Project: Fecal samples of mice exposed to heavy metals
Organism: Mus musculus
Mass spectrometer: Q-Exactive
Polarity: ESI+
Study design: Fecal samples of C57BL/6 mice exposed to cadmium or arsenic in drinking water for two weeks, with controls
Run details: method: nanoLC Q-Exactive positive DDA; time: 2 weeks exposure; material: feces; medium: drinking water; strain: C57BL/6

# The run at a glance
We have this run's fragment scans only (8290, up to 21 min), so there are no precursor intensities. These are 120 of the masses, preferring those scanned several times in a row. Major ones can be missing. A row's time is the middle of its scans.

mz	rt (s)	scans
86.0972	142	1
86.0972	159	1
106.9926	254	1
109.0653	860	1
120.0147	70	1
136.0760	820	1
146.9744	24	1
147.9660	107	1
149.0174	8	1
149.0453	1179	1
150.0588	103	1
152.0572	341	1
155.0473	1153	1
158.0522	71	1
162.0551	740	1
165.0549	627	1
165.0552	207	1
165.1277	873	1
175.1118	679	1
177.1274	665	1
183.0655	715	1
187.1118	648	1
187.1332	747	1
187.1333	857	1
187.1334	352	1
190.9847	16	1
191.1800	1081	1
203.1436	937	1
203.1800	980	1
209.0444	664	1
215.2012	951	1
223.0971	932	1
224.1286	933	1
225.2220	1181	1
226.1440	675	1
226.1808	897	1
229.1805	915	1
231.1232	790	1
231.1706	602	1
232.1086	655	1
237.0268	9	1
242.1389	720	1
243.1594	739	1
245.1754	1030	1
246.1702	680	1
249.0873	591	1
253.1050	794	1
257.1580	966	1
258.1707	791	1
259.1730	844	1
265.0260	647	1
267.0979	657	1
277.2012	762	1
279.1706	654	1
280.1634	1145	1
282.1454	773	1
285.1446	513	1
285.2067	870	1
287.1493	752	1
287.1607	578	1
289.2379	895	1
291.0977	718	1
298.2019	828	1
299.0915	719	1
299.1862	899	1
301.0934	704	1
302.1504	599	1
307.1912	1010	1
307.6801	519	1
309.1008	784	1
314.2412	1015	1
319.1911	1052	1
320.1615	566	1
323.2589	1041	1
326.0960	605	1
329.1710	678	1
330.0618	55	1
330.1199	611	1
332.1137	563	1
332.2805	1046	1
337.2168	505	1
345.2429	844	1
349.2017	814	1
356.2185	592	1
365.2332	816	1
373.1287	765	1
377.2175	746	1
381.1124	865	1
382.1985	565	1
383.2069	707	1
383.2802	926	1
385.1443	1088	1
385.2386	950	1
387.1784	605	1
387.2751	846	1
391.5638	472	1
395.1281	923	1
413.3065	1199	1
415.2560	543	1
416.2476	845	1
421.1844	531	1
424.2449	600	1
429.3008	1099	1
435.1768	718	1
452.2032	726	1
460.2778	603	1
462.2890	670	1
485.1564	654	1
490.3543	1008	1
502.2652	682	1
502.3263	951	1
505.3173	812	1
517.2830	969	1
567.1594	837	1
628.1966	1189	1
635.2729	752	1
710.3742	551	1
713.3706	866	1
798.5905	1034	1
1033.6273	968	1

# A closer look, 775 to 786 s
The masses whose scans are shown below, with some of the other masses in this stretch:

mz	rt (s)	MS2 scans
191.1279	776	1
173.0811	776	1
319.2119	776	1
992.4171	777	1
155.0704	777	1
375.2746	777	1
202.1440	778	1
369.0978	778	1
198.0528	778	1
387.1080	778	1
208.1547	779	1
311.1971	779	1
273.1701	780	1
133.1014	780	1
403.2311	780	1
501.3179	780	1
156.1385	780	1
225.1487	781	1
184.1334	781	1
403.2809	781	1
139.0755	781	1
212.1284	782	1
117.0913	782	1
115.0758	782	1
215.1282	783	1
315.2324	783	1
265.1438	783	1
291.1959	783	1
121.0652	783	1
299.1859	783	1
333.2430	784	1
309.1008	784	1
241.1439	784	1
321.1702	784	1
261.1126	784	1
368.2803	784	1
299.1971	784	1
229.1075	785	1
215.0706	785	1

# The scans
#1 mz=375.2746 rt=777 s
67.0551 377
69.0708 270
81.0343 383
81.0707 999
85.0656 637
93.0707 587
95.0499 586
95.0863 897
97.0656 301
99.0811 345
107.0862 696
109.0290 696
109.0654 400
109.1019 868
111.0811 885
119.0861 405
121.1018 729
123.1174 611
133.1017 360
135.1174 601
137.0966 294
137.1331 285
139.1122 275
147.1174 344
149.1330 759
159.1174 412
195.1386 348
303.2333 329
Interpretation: C20H39O6+; most likely C20H38O6 as [M+H]+. No structure assigned.
Assigned peaks: 67.0551: C5H7+; 69.0708: C5H9+; 81.0343: C5H5O+; 81.0707: C6H9+; 85.0656: C5H9O+; 93.0707: C7H9+; 95.0499: C6H7O+; 95.0863: C7H11+; 97.0656: C6H9O+; 99.0811: C6H11O+; 107.0862: C8H11+; 109.0290: C6H5O2+; 109.0654: C7H9O+; 109.1019: C8H13+; 111.0811: C7H11O+; 119.0861: C9H11+; 121.1018: C9H13+; 123.1174: C9H15+; 133.1017: C10H13+; 135.1174: C10H15+; 137.0966: C9H13O+; 137.1331: C10H17+; 139.1122: C9H15O+; 147.1174: C11H15+; 149.1330: C11H17+; 159.1174: C12H15+; 195.1386: C12H19O2+; 303.2333: C20H31O2+

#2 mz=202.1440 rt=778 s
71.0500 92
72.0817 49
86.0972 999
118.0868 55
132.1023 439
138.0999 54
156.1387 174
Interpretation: C10H20NO3+; most likely C10H19NO3 as [M+H]+. No structure assigned. Likely class: Carboxylic acids and derivatives.
Assigned peaks: 71.0500: C4H7O+; 72.0817: C4H10N+; 86.0972: C5H12N+; 118.0868: C5H12NO2+ loss of C5H8O; 132.1023: C6H14NO2+ loss of C4H6O; 156.1387: C9H18NO+ loss of CH2O2

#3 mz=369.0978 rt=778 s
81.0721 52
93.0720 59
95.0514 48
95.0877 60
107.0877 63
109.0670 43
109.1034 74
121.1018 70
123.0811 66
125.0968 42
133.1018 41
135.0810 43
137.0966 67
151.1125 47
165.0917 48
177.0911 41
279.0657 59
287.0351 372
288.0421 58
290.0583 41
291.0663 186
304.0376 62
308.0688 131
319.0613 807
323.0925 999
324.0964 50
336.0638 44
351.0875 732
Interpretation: C20H17O7+; most likely C20H16O7 as [M+H]+. No structure assigned.
Assigned peaks: 123.0811: C8H11O+; 135.0810: C9H11O+; 279.0657: C17H11O4+ loss of C3H6O3; 291.0663: C18H11O4+ loss of C2H6O3; 308.0688: C18H12O5+•; 319.0613: C19H11O5+; 323.0925: C19H15O5+ loss of CH2O2; 351.0875: C20H15O6+ loss of H2O

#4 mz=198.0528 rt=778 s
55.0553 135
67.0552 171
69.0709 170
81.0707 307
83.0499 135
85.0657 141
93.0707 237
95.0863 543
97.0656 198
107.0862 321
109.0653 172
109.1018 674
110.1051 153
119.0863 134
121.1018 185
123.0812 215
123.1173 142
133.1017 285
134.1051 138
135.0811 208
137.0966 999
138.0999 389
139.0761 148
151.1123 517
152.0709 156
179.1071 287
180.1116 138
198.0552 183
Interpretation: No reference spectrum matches. Formula: undetermined. Small ions: 85.0657 C5H9O+, 83.0499 C5H7O+, 67.0552 C5H7+, 55.0553 C4H7+.

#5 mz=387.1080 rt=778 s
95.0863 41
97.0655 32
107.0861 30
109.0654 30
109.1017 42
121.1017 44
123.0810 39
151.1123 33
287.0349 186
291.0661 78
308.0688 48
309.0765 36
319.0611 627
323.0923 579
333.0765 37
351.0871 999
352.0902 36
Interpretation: C20H19O8+; most likely C20H18O8 as [M+H]+. No structure assigned.
Assigned peaks: 95.0863: C7H11+; 109.1017: C8H13+; 121.1017: C9H13+; 291.0661: C18H11O4+; 319.0611: C19H11O5+; 323.0923: C19H15O5+ loss of CH2O2 + H2O; 351.0871: C20H15O6+ loss of 2 H2O
Ranked candidates for C20H18O8 [M+H]+: Diferulic acid, COc1cc(C=CC(=O)O)cc(-c2cc(C=CC(=O)O)cc(OC)c2O)c1O 0.11; beta-Rhodomycinone, CCC1(O)CC(O)c2c(O)c3c(c(O)c2C1O)C(=O)c1cccc(O)c1C3=O 0.03; not listed 0.86

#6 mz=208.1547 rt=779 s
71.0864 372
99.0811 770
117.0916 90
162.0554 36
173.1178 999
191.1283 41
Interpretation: Tentatively [(2R)-2,3-dihydroxypropyl] hexanoate, CCCCCC(=O)OCC(O)CO (C9H18O4, [M+NH4]+). Likely class: Glycerolipids.
Assigned peaks: 71.0864: C5H11+; 99.0811: C6H11O+; 117.0916: C6H13O2+ loss of C3H9NO2; 173.1178: C9H17O3+ loss of H2O + NH3; 191.1283: C9H19O4+ loss of NH3
Ranked candidates for C9H18O4 [M+NH4]+: [(2R)-2,3-dihydroxypropyl] hexanoate, CCCCCC(=O)OCC(O)CO 0.53; not listed 0.47

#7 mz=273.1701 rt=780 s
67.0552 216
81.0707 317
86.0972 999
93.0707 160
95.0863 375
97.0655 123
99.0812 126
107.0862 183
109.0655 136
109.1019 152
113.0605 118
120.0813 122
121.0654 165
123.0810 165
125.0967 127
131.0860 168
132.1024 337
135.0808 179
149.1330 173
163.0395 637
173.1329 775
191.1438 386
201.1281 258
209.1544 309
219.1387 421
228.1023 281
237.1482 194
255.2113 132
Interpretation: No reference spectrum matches. Formula: undetermined. Mass differences fit 3 H2O to 219.1387, CH2O2 + H2O to 209.1544. Small ions: 149.1330 C11H17+, 120.0813 C8H10N+, 113.0605 C6H9O2+, 109.1019 C8H13+, 109.0655 C7H9O+, 107.0862 C8H11+, 99.0812 C6H11O+, 97.0655 C6H9O+, 95.0863 C7H11+, 93.0707 C7H9+, 86.0972 C5H12N+, 81.0707 C6H9+, 67.0552 C5H7+. Commonly read as 86.0972 (leucine or isoleucine immonium), though other structures fit.

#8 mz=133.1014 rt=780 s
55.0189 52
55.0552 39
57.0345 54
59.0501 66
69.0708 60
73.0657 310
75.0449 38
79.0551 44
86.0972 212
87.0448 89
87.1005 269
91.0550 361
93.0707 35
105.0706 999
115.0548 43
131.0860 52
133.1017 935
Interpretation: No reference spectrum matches. Formula: undetermined. Mass differences fit C2H4 to 105.0706, C3H6 to 91.0550. Small ions: 131.0860 C10H11+, 105.0706 C8H9+, 91.0550 C7H7+, 69.0708 C5H9+. Commonly read as 91.0550 (benzyl or tropylium), though other structures fit.

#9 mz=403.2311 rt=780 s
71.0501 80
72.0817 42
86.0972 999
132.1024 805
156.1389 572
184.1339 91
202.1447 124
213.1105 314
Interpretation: Appears at about the same time as scan 6, and the two masses fit one molecule, C9H18O4, as [M+NH4]+ there and [2M+Na]+ here. Going by this scan only: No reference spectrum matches. Formula: undetermined. Small ions: 86.0972 C5H12N+, 71.0501 C4H7O+. Commonly read as 86.0972 (leucine or isoleucine immonium), though other structures fit.

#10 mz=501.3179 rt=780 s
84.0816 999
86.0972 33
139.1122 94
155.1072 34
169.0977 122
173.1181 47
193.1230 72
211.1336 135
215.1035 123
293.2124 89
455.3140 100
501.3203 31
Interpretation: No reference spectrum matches. Ranked ion formulas (unconfirmed): C25H45N2O8+ 0.88. If right, neutral C25H44N2O8, [M+H]+. If C25H45N2O8+: assigned ions: 455.3140 C24H43N2O6+, 293.2124 C18H29O3+, 215.1035 C9H15N2O4+, 211.1336 C12H19O3+, 193.1230 C12H17O2+, 173.1181 C9H17O3+, 169.0977 C8H13N2O2+, 139.1122 C9H15O+, 84.0816 C5H10N+.

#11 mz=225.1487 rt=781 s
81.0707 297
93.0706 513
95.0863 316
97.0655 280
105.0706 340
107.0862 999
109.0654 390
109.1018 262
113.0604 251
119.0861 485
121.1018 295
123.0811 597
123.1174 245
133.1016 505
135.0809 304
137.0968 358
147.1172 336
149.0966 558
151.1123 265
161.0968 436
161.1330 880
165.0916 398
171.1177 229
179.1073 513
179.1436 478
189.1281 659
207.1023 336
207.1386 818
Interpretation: C13H21O3+; most likely C13H20O3 as [M+H]+. No structure assigned.
Assigned peaks: 81.0707: C6H9+; 93.0706: C7H9+; 95.0863: C7H11+; 97.0655: C6H9O+; 105.0706: C8H9+; 107.0862: C8H11+; 109.0654: C7H9O+; 109.1018: C8H13+; 113.0604: C6H9O2+; 119.0861: C9H11+; 121.1018: C9H13+; 123.0811: C8H11O+; 123.1174: C9H15+; 133.1016: C10H13+ loss of C3H8O3; 135.0809: C9H11O+ loss of C4H10O2; 137.0968: C9H13O+ loss of C4H8O2; 147.1172: C11H15+ loss of C2H6O3; 149.0966: C10H13O+ loss of C3H8O2; 151.1123: C10H15O+ loss of C3H6O2; 161.0968: C11H13O+; 161.1330: C12H17+ loss of CH2O2 + H2O; 165.0916: C10H13O2+ loss of C3H8O; 171.1177: C13H15+ loss of 3 H2O; 179.1073: C11H15O2+ loss of C2H6O; 179.1436: C12H19O+ loss of CH2O2; 189.1281: C13H17O+ loss of 2 H2O; 207.1386: C13H19O2+ loss of H2O

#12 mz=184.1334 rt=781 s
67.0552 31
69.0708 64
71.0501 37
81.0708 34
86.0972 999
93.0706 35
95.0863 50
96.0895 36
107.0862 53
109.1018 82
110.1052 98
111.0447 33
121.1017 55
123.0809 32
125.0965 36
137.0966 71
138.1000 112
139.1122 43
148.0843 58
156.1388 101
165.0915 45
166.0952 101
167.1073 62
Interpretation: C10H18NO2+; most likely C10H17NO2 as [M+H]+. No structure assigned.
Assigned peaks: 69.0708: C5H9+; 86.0972: C5H12N+ loss of C5H6O2; 95.0863: C7H11+ loss of C3H7NO2; 107.0862: C8H11+ loss of C2H7NO2; 109.1018: C8H13+ loss of C2H5NO2; 121.1017: C9H13+ loss of CH5NO2; 137.0966: C9H13O+ loss of CH5NO; 139.1122: C9H15O+ loss of CH3NO; 156.1388: C9H18NO+ loss of CO; 167.1073: C10H15O2+ loss of NH3

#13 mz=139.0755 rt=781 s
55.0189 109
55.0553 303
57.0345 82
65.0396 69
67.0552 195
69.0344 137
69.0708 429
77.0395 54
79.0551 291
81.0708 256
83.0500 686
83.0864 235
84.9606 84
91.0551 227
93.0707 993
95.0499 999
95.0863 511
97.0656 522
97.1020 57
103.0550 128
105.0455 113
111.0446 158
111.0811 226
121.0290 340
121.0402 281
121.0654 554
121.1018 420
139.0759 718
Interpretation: Composition C8H11O2+; not identified further.
Assigned peaks: 55.0189: C3H3O+ loss of C5H8O; 55.0553: C4H7+ loss of C4H4O2; 57.0345: C3H5O+ loss of C5H6O; 65.0396: C5H5+ loss of C3H6O2; 67.0552: C5H7+ loss of C3H4O2; 69.0344: C4H5O+ loss of C4H6O; 69.0708: C5H9+ loss of C3H2O2; 77.0395: C6H5+ loss of C2H6O2; 79.0551: C6H7+ loss of C2H4O2; 81.0708: C6H9+ loss of C2H2O2; 83.0500: C5H7O+ loss of C3H4O; 83.0864: C6H11+ loss of C2O2; 91.0551: C7H7+ loss of CH4O2; 93.0707: C7H9+ loss of CH2O2; 95.0499: C6H7O+ loss of C2H4O; 95.0863: C7H11+ loss of CO2; 97.0656: C6H9O+ loss of C2H2O; 103.0550: C8H7+ loss of 2 H2O; 111.0446: C6H7O2+ loss of C2H4; 111.0811: C7H11O+ loss of CO; 121.0654: C8H9O+ loss of H2O; 139.0759: precursor

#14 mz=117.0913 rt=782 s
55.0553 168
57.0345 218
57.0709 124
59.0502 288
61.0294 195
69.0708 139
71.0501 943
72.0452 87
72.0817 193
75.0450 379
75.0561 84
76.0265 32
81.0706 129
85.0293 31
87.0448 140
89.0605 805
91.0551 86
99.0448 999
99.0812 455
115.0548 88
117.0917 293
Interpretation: Composition C6H13O2+; not identified further. Possibly formed in the source.
Assigned peaks: 55.0553: C4H7+ loss of C2H6O2; 57.0345: C3H5O+ loss of C3H8O; 57.0709: C4H9+ loss of C2H4O2; 59.0502: C3H7O+ loss of C3H6O; 61.0294: C2H5O2+ loss of C4H8; 69.0708: C5H9+ loss of CH4O2; 71.0501: C4H7O+ loss of C2H6O; 75.0450: C3H7O2+ loss of C3H6; 81.0706: C6H9+ loss of 2 H2O; 87.0448: C4H7O2+ loss of C2H6; 89.0605: C4H9O2+ loss of C2H4; 99.0812: C6H11O+ loss of H2O; 117.0917: precursor

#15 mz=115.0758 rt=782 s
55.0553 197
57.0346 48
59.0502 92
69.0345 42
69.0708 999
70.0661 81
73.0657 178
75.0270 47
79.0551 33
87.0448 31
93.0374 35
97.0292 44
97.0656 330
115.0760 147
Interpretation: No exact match. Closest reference: Mevalolactone, CC1(O)CCOC(=O)C1 ([M+H]+ 131.0703), shifted by -15.9949 (-O). That gives C6H10O2 ([M+H]+). Suggests one oxygen fewer (a deoxy form). The scaffold is a hypothesis.
Assigned peaks: 55.0553: C4H7+ loss of C2H4O2; 59.0502: C3H7O+ loss of C3H4O; 69.0345: C4H5O+ loss of C2H6O; 69.0708: C5H9+ loss of CH2O2; 73.0657: C4H9O+ loss of C2H2O; 79.0551: C6H7+ loss of 2 H2O; 87.0448: C4H7O2+ loss of C2H4; 97.0656: C6H9O+ loss of H2O; 115.0760: precursor

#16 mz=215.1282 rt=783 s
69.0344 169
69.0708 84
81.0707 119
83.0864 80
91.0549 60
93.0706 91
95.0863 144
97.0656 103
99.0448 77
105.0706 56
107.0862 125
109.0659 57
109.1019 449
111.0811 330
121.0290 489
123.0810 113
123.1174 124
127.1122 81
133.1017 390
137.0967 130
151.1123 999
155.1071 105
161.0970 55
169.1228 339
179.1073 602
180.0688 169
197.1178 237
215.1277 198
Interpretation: C11H19O4+; most likely C11H18O4 as [M+H]+. No structure assigned.
Assigned peaks: 69.0344: C4H5O+; 69.0708: C5H9+; 81.0707: C6H9+; 83.0864: C6H11+; 91.0549: C7H7+; 93.0706: C7H9+; 95.0863: C7H11+; 97.0656: C6H9O+; 99.0448: C5H7O2+; 105.0706: C8H9+; 107.0862: C8H11+; 109.0659: C7H9O+; 109.1019: C8H13+; 111.0811: C7H11O+; 123.0810: C8H11O+ loss of C3H8O3; 123.1174: C9H15+ loss of C2H4O4; 127.1122: C8H15O+ loss of C3H4O3; 133.1017: C10H13+; 137.0967: C9H13O+ loss of C2H6O3; 151.1123: C10H15O+ loss of CH2O2 + H2O; 155.1071: C9H15O2+ loss of C2H4O2; 161.0970: C11H13O+ loss of 3 H2O; 169.1228: C10H17O2+ loss of CH2O2; 179.1073: C11H15O2+ loss of 2 H2O; 197.1178: C11H17O3+ loss of H2O; 215.1277: precursor

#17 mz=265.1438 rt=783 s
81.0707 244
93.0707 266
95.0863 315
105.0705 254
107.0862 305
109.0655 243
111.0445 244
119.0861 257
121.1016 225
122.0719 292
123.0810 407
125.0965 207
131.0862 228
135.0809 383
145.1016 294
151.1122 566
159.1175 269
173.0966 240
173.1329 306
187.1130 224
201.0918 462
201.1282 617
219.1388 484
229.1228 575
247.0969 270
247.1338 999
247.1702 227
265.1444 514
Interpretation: Composition C15H21O4+; not identified further.
Assigned peaks: 81.0707: C6H9+; 93.0707: C7H9+; 95.0863: C7H11+; 105.0705: C8H9+; 107.0862: C8H11+; 109.0655: C7H9O+; 111.0445: C6H7O2+; 119.0861: C9H11+; 121.1016: C9H13+; 123.0810: C8H11O+; 125.0965: C8H13O+; 131.0862: C10H11+; 135.0809: C9H11O+; 145.1016: C11H13+; 151.1122: C10H15O+; 159.1175: C12H15+; 173.0966: C12H13O+ loss of C3H8O3; 173.1329: C13H17+ loss of C2H4O4; 187.1130: C13H15O+ loss of C2H6O3; 201.0918: C13H13O2+; 201.1282: C14H17O+ loss of CH2O2 + H2O; 219.1388: C14H19O2+ loss of CH2O2; 229.1228: C15H17O2+ loss of 2 H2O; 247.1338: C15H19O3+ loss of H2O; 265.1444: precursor

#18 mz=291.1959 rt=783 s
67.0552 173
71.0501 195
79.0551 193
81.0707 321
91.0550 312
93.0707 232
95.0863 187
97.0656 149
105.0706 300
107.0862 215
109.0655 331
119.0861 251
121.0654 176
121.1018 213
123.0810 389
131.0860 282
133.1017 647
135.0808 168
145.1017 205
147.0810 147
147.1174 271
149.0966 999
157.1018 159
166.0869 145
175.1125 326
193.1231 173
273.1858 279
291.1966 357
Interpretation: Composition C18H27O3+; not identified further.
Assigned peaks: 67.0552: C5H7+; 71.0501: C4H7O+; 79.0551: C6H7+; 81.0707: C6H9+; 91.0550: C7H7+; 93.0707: C7H9+; 95.0863: C7H11+; 97.0656: C6H9O+; 105.0706: C8H9+; 107.0862: C8H11+; 109.0655: C7H9O+; 119.0861: C9H11+; 121.0654: C8H9O+; 121.1018: C9H13+; 123.0810: C8H11O+; 131.0860: C10H11+; 133.1017: C10H13+; 135.0808: C9H11O+; 145.1017: C11H13+; 147.0810: C10H11O+; 147.1174: C11H15+; 149.0966: C10H13O+; 157.1018: C12H13+; 175.1125: C12H15O+; 193.1231: C12H17O2+ loss of C6H10O; 273.1858: C18H25O2+ loss of H2O; 291.1966: precursor

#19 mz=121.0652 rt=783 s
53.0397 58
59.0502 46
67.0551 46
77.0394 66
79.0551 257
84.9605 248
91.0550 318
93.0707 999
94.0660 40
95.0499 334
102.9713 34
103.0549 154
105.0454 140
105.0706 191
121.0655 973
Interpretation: Composition C8H9O+; not identified further.
Assigned peaks: 53.0397: C4H5+ loss of C4H4O; 67.0551: C5H7+ loss of C3H2O; 77.0394: C6H5+ loss of C2H4O; 79.0551: C6H7+ loss of C2H2O; 91.0550: C7H7+ loss of CH2O; 93.0707: C7H9+ loss of CO; 95.0499: C6H7O+ loss of C2H2; 103.0549: C8H7+ loss of H2O; 121.0655: precursor

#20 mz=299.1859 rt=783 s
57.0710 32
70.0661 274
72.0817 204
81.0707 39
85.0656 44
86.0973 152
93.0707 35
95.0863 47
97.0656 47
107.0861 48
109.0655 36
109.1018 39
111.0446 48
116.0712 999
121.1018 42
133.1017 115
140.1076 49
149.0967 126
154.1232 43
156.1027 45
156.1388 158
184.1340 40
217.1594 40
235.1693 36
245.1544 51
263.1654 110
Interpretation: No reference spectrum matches. Formula: undetermined. Mass differences fit 2 H2O to 263.1654. Small ions: 133.1017 C10H13+, 86.0973 C5H12N+, 72.0817 C4H10N+, 70.0661 C4H8N+. Commonly read as 86.0973 (leucine or isoleucine immonium), 70.0661 (proline immonium), though other structures fit.

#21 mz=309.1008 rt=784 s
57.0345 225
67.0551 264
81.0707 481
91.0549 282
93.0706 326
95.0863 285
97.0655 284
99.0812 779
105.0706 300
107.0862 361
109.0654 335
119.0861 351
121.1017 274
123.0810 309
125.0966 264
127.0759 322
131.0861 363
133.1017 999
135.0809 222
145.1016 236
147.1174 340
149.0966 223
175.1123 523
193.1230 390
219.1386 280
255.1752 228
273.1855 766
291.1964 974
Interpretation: Ion formula probably C12H21O7S+. Another ion of the same compound would help confirm this.
Assigned peaks: 57.0345: C3H5O+; 67.0551: C5H7+; 81.0707: C6H9+; 91.0549: C7H7+; 93.0706: C7H9+; 95.0863: C7H11+; 97.0655: C6H9O+; 99.0812: C6H11O+; 105.0706: C8H9+; 107.0862: C8H11+; 109.0654: C7H9O+; 119.0861: C9H11+; 121.1017: C9H13+; 123.0810: C8H11O+; 125.0966: C8H13O+; 127.0759: C7H11O2+; 131.0861: C10H11+; 133.1017: C10H13+; 135.0809: C9H11O+; 145.1016: C11H13+; 147.1174: C11H15+; 149.0966: C10H13O+

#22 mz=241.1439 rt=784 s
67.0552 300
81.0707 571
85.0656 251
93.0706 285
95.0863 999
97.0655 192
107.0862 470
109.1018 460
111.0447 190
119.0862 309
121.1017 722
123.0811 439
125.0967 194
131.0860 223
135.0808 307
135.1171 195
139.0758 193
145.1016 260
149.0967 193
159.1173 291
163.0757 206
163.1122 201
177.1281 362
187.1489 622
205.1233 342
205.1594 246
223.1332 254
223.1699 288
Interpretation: Composition C13H21O4+; not identified further.
Assigned peaks: 67.0552: C5H7+; 81.0707: C6H9+; 85.0656: C5H9O+; 93.0706: C7H9+; 95.0863: C7H11+; 97.0655: C6H9O+; 107.0862: C8H11+; 109.1018: C8H13+; 111.0447: C6H7O2+; 119.0862: C9H11+; 121.1017: C9H13+; 123.0811: C8H11O+; 125.0967: C8H13O+; 131.0860: C10H11+; 135.0808: C9H11O+; 135.1171: C10H15+; 139.0758: C8H11O2+; 145.1016: C11H13+; 149.0967: C10H13O+ loss of C3H8O3; 159.1173: C12H15+; 163.0757: C10H11O2+; 163.1122: C11H15O+ loss of C2H6O3; 177.1281: C12H17O+ loss of CH2O2 + H2O; 205.1233: C13H17O2+ loss of 2 H2O; 223.1332: C13H19O3+ loss of H2O

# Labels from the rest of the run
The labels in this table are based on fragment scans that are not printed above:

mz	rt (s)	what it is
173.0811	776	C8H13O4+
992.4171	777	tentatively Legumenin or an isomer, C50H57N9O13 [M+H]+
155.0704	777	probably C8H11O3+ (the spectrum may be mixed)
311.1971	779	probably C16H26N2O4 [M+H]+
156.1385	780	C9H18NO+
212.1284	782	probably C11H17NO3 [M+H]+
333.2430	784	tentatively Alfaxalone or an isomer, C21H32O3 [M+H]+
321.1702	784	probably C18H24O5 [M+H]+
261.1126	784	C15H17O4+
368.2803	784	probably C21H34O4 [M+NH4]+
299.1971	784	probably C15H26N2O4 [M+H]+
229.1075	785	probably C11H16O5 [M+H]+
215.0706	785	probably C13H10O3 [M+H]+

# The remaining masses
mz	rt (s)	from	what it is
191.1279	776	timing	probably [M+H]+ of the molecule that gives 208.1547 (tentatively [(2R)-2,3-dihydroxypropyl] hexanoate)
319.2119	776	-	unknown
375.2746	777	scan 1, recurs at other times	probably C20H38O6 [M+H]+ (perhaps background, or a peak's tail)
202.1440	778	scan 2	probably C10H19NO3 [M+H]+
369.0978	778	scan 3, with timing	probably [M+H-H2O]+ of the molecule that gives 387.1080 (C20H18O8)
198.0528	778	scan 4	unknown
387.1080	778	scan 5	probably C20H18O8 [M+H]+
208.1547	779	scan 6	tentatively [(2R)-2,3-dihydroxypropyl] hexanoate, C9H18O4 [M+NH4]+
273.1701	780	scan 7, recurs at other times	unknown (perhaps background, or a peak's tail)
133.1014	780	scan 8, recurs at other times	unknown (perhaps background, or a peak's tail)
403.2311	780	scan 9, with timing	probably [2M+Na]+ of the molecule that gives 208.1547 (tentatively [(2R)-2,3-dihydroxypropyl] hexanoate)
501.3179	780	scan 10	unknown
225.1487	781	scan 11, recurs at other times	probably C13H20O3 [M+H]+ (perhaps background, or a peak's tail)
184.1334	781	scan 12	probably C10H17NO2 [M+H]+
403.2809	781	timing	probably [2M+H]+ of the molecule that gives 202.1440 (C10H19NO3)
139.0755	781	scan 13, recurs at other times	C8H11O2+ (perhaps background, or a peak's tail)
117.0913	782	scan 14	C6H13O2+
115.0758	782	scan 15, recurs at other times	probably C6H10O2 [M+H]+ (perhaps background, or a peak's tail)
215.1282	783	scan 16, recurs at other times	probably C11H18O4 [M+H]+ (perhaps background, or a peak's tail)
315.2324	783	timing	probably [M+H-H2O]+ of the molecule that gives 333.2430 (tentatively Alfaxalone or an isomer)
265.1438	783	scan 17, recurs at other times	C15H21O4+ (perhaps background, or a peak's tail)
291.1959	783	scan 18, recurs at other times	C18H27O3+ (perhaps background, or a peak's tail)
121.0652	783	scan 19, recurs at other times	C8H9O+ (perhaps background, or a peak's tail)
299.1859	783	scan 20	unknown
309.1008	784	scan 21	tentatively C12H21O7S+
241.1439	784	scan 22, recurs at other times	C13H21O4+ (perhaps background, or a peak's tail)

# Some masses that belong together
- At 778 s, 2 masses probably come from one molecule, C10H19NO3: 202.1440 [M+H]+ and 403.2809 [2M+H]+.
- At 778 s, 2 masses probably come from one molecule, C20H18O8: 387.1080 [M+H]+ and 369.0978 [M+H-H2O]+.
- At 779 s, 3 masses probably come from one molecule, tentatively [(2R)-2,3-dihydroxypropyl] hexanoate (C9H18O4): 208.1547 [M+NH4]+, 191.1279 [M+H]+ and 403.2311 [2M+Na]+.
- At 784 s, 2 masses probably come from one molecule, tentatively Alfaxalone or an isomer (C21H32O3): 333.2430 [M+H]+ and 315.2324 [M+H-H2O]+.